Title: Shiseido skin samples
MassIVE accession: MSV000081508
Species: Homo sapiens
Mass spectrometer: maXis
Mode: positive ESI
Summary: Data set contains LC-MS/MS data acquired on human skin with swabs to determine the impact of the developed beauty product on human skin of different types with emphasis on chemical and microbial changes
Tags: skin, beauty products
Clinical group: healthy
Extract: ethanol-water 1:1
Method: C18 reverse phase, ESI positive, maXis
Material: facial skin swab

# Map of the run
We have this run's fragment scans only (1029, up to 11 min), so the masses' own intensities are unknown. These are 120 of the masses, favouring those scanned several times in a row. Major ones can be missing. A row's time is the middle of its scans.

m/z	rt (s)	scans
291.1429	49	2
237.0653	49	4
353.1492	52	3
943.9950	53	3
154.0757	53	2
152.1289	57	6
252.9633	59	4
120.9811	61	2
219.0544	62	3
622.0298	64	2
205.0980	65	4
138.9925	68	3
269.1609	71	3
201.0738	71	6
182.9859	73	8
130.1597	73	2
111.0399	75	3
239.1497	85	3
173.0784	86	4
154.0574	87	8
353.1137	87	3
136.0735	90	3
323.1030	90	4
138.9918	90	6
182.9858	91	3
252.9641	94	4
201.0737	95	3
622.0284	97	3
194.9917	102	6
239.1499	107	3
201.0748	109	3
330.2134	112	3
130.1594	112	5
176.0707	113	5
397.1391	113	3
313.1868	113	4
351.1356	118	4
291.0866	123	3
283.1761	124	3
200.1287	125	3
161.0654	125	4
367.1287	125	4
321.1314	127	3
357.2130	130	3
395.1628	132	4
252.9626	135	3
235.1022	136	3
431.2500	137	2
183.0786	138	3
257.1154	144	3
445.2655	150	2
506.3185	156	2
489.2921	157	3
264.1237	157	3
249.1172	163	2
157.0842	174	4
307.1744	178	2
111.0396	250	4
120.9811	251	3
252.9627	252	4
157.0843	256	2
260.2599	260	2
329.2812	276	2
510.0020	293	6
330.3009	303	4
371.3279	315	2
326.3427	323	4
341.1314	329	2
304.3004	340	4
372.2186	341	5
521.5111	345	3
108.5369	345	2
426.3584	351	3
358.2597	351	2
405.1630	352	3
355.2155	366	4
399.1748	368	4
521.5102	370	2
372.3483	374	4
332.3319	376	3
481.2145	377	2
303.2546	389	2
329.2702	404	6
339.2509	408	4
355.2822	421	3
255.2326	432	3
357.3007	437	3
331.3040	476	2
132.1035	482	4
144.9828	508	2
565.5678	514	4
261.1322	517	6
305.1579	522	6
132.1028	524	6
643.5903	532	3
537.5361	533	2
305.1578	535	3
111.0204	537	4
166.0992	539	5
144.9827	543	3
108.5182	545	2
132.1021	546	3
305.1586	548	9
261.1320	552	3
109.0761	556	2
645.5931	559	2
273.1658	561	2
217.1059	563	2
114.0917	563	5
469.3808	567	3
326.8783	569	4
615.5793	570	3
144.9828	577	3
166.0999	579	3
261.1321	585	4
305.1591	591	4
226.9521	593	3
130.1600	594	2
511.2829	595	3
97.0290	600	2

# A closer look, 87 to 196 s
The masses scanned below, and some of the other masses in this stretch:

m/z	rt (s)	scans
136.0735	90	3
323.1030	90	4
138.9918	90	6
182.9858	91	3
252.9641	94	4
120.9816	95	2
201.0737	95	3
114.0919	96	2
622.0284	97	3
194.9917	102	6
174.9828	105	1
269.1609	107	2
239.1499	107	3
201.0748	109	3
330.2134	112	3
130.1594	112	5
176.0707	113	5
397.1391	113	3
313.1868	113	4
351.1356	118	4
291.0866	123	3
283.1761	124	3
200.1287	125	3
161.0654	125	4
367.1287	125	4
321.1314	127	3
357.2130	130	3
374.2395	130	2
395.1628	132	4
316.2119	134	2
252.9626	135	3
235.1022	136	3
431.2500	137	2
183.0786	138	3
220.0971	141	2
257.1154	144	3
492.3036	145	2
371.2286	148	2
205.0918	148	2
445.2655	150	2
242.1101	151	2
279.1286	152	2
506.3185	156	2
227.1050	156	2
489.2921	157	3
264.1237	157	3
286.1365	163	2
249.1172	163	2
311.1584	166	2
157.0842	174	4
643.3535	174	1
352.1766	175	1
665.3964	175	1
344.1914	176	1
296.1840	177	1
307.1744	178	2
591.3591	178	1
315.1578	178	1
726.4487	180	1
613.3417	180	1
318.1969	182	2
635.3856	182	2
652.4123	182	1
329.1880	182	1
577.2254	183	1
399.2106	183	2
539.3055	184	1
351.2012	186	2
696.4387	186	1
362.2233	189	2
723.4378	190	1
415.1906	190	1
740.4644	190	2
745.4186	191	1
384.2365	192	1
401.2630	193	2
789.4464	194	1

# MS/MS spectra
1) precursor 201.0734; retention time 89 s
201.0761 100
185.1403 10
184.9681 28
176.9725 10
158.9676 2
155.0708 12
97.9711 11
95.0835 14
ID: Likely inorganic or metal-containing ion. A better scan would help confirm this.

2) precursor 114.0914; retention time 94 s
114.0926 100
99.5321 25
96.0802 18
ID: Best ion formula, uncertain: C6H12NO+. A better scan would help confirm this.

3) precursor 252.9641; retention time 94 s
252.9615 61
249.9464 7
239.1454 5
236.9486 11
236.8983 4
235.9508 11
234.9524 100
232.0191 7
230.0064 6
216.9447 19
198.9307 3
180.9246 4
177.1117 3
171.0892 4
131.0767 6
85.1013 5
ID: Likely inorganic or metal-containing ion.

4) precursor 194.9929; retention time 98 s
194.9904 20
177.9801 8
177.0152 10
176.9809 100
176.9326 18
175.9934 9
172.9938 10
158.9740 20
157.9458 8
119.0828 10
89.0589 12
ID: Likely inorganic or metal-containing ion. A better scan would help confirm this.

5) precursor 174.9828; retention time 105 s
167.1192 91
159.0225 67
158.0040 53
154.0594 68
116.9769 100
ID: Likely inorganic or metal-containing ion. A better scan would help confirm this.

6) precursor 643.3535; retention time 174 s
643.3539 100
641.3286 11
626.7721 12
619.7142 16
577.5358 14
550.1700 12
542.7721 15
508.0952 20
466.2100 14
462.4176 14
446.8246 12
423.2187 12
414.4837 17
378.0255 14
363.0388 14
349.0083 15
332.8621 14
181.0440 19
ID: Best ion formula, uncertain: C27H56NaO15+. Another ion of the same compound would help confirm this. Some main peaks are unassigned, so the spectrum may be mixed.

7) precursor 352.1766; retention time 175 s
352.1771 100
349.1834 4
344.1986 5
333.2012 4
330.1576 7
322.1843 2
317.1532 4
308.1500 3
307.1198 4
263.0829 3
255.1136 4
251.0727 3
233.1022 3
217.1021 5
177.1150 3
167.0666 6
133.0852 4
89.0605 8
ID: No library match. No formula scored well. Neutral losses: C2H7N to 307.1198. Fragments with one fitting formula: 89.0605 C4H9O2+. Often a marker: 89.0605 (polyethylene glycol unit); isomers are possible.

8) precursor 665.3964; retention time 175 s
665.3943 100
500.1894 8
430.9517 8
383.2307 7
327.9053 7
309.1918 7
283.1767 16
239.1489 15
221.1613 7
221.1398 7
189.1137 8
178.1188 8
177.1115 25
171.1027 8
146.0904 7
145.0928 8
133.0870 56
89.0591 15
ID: Best ion formula, uncertain: C29H61O16+. Another ion of the same compound would help confirm this.

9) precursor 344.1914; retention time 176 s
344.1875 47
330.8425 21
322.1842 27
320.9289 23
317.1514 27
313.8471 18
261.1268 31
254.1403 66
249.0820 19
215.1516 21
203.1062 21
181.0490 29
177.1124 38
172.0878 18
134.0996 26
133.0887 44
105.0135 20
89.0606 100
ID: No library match. No formula scored well. Neutral losses: C5H7NO3 to 215.1516. Fragments with one fitting formula: 89.0606 C4H9O2+. Often a marker: 89.0606 (polyethylene glycol unit); isomers are possible.

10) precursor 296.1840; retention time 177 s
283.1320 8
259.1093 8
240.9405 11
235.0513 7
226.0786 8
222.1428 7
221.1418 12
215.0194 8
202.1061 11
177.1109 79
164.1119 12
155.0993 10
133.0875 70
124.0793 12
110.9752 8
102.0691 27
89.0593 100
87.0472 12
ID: Best ion formula, uncertain: C16H26NO4+. A better scan would help confirm this.

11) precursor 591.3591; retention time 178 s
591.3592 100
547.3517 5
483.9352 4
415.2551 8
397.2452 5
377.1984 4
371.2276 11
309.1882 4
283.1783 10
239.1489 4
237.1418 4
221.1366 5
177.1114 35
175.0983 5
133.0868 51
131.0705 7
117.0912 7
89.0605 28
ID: Likely HO-PEG13-OH, OCCOCCOCCOCCOCCOCCOCCOCCOCCOCCOCCOCCOCCO (C26H54O14, [M+H]+). Likely class: Organooxygen compounds.
Possible structures for C26H54O14 [M+H]+ (probability):
HO-PEG13-OH, OCCOCCOCCOCCOCCOCCOCCOCCOCCOCCOCCOCCOCCO (0.87)
none of these (0.13)

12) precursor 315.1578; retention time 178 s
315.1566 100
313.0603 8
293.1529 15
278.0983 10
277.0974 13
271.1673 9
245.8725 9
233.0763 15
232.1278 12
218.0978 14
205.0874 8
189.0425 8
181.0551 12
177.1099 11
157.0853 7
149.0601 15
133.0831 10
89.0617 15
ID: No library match. No formula scored well. Neutral losses: CO2 to 271.1673. Fragments with one fitting formula: 89.0617 C4H9O2+. Often a marker: 89.0617 (polyethylene glycol unit); isomers are possible.

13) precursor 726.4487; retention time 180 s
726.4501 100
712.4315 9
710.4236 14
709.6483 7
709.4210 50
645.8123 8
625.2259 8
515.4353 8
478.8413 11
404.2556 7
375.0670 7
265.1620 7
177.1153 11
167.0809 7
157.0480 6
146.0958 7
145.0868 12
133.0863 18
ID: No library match. Ranked ion formulas (unconfirmed): C49H60NO4+ 0.22; C37H64N3O11+ 0.13; C44H60N3O6+ 0.12. Neutral losses: NH3 to 709.4210.

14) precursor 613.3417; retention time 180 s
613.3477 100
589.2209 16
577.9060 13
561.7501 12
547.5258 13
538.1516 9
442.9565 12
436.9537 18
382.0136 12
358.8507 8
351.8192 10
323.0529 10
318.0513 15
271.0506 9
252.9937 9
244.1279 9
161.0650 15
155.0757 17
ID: Comes out with scan 11, and together they fit one molecule, C26H54O14, as [M+H]+ there and [M+Na]+ here. So this ion is probably C26H54NaO14+.

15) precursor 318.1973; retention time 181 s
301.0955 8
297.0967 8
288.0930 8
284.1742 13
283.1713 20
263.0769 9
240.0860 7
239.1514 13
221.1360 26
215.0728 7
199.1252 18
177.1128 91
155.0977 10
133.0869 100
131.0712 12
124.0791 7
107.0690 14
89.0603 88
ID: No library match. No formula scored well. Fragments with one fitting formula: 107.0690 C4H11O3+, 89.0603 C4H9O2+. Often a marker: 89.0603 (polyethylene glycol unit); isomers are possible.

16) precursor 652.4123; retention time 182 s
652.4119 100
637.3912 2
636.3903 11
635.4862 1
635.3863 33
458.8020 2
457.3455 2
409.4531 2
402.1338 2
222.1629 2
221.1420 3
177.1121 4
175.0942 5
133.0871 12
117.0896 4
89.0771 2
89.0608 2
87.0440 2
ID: Likely HO-PEG14-OH, OCCOCCOCCOCCOCCOCCOCCOCCOCCOCCOCCOCCOCCOCCO (C28H58O15, [M+NH4]+). Likely class: Organooxygen compounds.
Possible structures for C28H58O15 [M+NH4]+ (probability):
HO-PEG14-OH, OCCOCCOCCOCCOCCOCCOCCOCCOCCOCCOCCOCCOCCOCCO (0.78)
none of these (0.22)

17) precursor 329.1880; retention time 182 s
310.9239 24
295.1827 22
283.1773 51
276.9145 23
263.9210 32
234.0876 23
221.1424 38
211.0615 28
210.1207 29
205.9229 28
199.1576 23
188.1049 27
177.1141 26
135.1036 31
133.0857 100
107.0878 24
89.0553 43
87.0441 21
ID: Best ion formula, uncertain: C19H25N2O3+. A better scan would help confirm this. Some main peaks are unassigned, so the spectrum may be mixed.

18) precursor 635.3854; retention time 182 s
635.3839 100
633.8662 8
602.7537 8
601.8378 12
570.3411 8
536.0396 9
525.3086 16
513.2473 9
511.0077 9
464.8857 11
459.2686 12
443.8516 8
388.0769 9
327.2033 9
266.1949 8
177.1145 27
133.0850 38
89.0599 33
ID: Comes out with scan 16, and the two masses fit one molecule, C28H58O15, as [M+NH4]+ there and [M+H]+ here. So this ion is probably C28H59O15+.

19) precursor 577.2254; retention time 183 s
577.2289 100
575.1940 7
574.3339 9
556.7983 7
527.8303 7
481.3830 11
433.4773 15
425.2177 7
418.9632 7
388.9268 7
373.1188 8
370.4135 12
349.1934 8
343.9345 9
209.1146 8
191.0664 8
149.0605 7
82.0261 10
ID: Best ion formula, uncertain: C27H38NaO12+. Another ion of the same compound would help confirm this.

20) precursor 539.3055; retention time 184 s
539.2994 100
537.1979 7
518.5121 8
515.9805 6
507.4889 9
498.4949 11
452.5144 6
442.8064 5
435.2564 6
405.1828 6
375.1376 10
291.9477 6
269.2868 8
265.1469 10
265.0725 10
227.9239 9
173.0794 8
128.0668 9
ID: Best ion formula, uncertain: C23H48NaO12+. Another ion of the same compound would help confirm this.

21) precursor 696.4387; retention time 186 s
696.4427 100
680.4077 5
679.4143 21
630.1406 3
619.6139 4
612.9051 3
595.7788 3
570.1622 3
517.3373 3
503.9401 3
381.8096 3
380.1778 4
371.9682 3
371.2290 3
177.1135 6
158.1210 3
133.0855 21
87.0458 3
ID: Best ion formula, uncertain: C30H66NO16+.

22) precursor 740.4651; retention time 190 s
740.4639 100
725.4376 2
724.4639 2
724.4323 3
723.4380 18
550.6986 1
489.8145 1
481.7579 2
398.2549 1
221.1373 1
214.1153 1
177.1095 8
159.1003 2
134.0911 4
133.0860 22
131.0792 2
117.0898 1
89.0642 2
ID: [M+NH4]+ of C32H66O17; best candidate, uncertain: HO-PEG16-OH, OCCOCCOCCOCCOCCOCCOCCOCCOCCOCCOCCOCCOCCOCCOCCOCCO.
Possible structures for C32H66O17 [M+NH4]+ (probability):
HO-PEG16-OH, OCCOCCOCCOCCOCCOCCOCCOCCOCCOCCOCCOCCOCCOCCOCCOCCO (0.60)
none of these (0.40)

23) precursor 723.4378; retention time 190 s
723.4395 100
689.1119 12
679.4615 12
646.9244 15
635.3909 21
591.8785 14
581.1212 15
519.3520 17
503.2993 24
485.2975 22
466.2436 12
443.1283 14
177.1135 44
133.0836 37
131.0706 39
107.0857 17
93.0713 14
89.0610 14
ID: Comes out with scan 22, and the two masses fit one molecule, C32H66O17, as [M+NH4]+ there and [M+H]+ here. The ion is then C32H67O17+.

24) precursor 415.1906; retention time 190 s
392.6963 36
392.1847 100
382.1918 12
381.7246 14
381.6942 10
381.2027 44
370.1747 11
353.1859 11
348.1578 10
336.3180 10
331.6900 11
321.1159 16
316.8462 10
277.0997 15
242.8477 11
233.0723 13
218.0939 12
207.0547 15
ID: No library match. No formula scored well. Neutral losses: H2S to 381.2027.

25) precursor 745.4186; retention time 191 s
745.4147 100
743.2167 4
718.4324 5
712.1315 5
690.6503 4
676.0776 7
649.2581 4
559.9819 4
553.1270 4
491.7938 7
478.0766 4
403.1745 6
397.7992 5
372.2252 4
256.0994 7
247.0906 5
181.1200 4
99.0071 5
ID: Comes out with scan 22, and the two masses fit one molecule, C32H66O17, as [M+NH4]+ there and [M+Na]+ here. So this ion is probably C32H66NaO17+.

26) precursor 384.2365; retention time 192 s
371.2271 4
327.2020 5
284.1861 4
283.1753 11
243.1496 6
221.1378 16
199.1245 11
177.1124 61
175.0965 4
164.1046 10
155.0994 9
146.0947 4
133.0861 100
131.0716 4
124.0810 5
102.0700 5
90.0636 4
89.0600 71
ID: Best ion formula, uncertain: C18H35NNaO6+. Another ion of the same compound would help confirm this.

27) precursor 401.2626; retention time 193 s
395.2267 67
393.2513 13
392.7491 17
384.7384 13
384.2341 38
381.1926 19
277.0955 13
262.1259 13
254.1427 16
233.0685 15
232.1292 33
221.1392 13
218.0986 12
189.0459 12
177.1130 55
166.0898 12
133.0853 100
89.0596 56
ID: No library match. No formula scored well. Neutral losses: NH3 to 384.2341. Fragments with one fitting formula: 89.0596 C4H9O2+. Often a marker: 89.0596 (polyethylene glycol unit); isomers are possible.

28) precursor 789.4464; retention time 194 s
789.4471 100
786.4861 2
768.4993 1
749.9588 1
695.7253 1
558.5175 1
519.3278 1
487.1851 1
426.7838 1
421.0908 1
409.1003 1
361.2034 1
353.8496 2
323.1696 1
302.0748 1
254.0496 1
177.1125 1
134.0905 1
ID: Best ion formula, uncertain: C34H70NaO18+. Another ion of the same compound would help confirm this.

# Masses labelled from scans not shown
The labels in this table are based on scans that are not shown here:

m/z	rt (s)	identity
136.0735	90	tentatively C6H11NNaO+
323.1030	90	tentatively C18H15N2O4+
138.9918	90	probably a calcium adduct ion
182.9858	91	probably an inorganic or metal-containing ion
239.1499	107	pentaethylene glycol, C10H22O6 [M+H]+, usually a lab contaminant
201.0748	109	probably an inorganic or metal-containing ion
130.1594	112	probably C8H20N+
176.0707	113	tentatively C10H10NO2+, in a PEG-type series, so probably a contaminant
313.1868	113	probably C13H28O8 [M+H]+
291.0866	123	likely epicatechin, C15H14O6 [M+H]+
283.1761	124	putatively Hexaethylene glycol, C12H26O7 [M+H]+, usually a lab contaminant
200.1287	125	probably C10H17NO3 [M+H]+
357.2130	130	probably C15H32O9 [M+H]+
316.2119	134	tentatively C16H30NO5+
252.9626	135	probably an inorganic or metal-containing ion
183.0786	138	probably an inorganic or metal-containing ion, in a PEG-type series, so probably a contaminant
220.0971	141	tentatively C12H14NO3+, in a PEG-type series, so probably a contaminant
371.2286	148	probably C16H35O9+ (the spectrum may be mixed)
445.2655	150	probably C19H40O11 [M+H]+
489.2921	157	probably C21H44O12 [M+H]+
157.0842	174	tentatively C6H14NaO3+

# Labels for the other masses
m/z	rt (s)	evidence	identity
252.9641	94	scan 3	probably an inorganic or metal-containing ion
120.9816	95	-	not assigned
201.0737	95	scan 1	probably an inorganic or metal-containing ion
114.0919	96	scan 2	tentatively C6H12NO+
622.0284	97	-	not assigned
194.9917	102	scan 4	probably an inorganic or metal-containing ion
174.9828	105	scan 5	probably an inorganic or metal-containing ion
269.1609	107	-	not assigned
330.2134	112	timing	probably [M+NH4]+ of the molecule that gives 313.1868 (C13H28O8)
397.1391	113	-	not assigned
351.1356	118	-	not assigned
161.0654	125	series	likely a PEG-type polymer or detergent, one of a series with steps of C2H4O
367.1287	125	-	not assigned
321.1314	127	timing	probably [M+K]+ of the molecule that gives 283.1761 (putatively Hexaethylene glycol), usually a lab contaminant
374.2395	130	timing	probably [M+NH4]+ of the molecule that gives 357.2130 (C15H32O9)
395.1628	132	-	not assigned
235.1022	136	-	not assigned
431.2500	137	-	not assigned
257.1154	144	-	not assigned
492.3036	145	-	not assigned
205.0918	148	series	likely a PEG-type polymer or detergent, one of a series with steps of C2H4O
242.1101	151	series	likely a PEG-type polymer or detergent, one of a series with steps of C2H4O
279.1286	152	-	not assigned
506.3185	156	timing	probably [M+NH4]+ of the molecule that gives 489.2921 (C21H44O12)
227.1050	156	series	likely a PEG-type polymer or detergent, one of a series with steps of C2H4O
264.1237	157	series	likely a PEG-type polymer or detergent, one of a series with steps of C2H4O
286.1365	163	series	likely a PEG-type polymer or detergent, one of a series with steps of C2H4O
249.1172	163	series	likely a PEG-type polymer or detergent, one of a series with steps of C2H4O
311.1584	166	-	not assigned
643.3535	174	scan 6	tentatively C27H56NaO15+ (the spectrum may be mixed)
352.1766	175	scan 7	not assigned
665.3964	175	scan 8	tentatively C29H61O16+
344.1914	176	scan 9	not assigned
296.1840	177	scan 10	tentatively C16H26NO4+, in a PEG-type series, so probably a contaminant
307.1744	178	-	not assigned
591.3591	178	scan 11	likely HO-PEG13-OH, C26H54O14 [M+H]+, usually a lab contaminant
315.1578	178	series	likely a PEG-type polymer or detergent, one of a series with steps of C2H4O
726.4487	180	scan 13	not assigned
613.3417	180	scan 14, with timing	probably [M+Na]+ of the molecule that gives 591.3591 (likely HO-PEG13-OH), usually a lab contaminant
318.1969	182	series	likely a PEG-type polymer or detergent, one of a series with steps of C2H4O
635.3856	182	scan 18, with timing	probably [M+H]+ of the molecule that gives 652.4123 (likely HO-PEG14-OH), usually a lab contaminant
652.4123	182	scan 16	likely HO-PEG14-OH, C28H58O15 [M+NH4]+, usually a lab contaminant
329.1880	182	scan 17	tentatively C19H25N2O3+ (the spectrum may be mixed)
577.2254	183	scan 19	tentatively C27H38NaO12+
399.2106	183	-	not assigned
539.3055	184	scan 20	tentatively C23H48NaO12+
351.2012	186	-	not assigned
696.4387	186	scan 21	tentatively C30H66NO16+
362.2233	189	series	likely a PEG-type polymer or detergent, one of a series with steps of C2H4O
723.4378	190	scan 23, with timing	probably [M+H]+ of the molecule that gives 740.4644 (tentatively HO-PEG16-OH), usually a lab contaminant
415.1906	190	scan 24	not assigned
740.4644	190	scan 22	tentatively HO-PEG16-OH, C32H66O17 [M+NH4]+, usually a lab contaminant
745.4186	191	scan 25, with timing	probably [M+Na]+ of the molecule that gives 740.4644 (tentatively HO-PEG16-OH), usually a lab contaminant
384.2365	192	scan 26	tentatively C18H35NNaO6+, in a PEG-type series, so probably a contaminant
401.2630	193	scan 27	not assigned
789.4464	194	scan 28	tentatively C34H70NaO18+

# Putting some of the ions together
- At 113 s, 2 masses probably come from one molecule, C13H28O8: 313.1868 [M+H]+ and 330.2134 [M+NH4]+.
- At 124 s, 2 masses probably come from one molecule, putatively Hexaethylene glycol (C12H26O7), usually a lab contaminant: 283.1761 [M+H]+ and 321.1314 [M+K]+.
- At 130 s, 2 masses probably come from one molecule, C15H32O9: 357.2130 [M+H]+ and 374.2395 [M+NH4]+.
- At 157 s, 2 masses probably come from one molecule, C21H44O12: 489.2921 [M+H]+ and 506.3185 [M+NH4]+.
- At 178 s, 2 masses probably come from one molecule, likely HO-PEG13-OH (C26H54O14), usually a lab contaminant: 591.3591 [M+H]+ and 613.3417 [M+Na]+.
- At 182 s, 2 masses probably come from one molecule, likely HO-PEG14-OH (C28H58O15), usually a lab contaminant: 652.4123 [M+NH4]+ and 635.3856 [M+H]+.
- At 190 s, 3 masses probably come from one molecule, tentatively HO-PEG16-OH (C32H66O17), usually a lab contaminant: 740.4644 [M+NH4]+, 723.4378 [M+H]+ and 745.4186 [M+Na]+.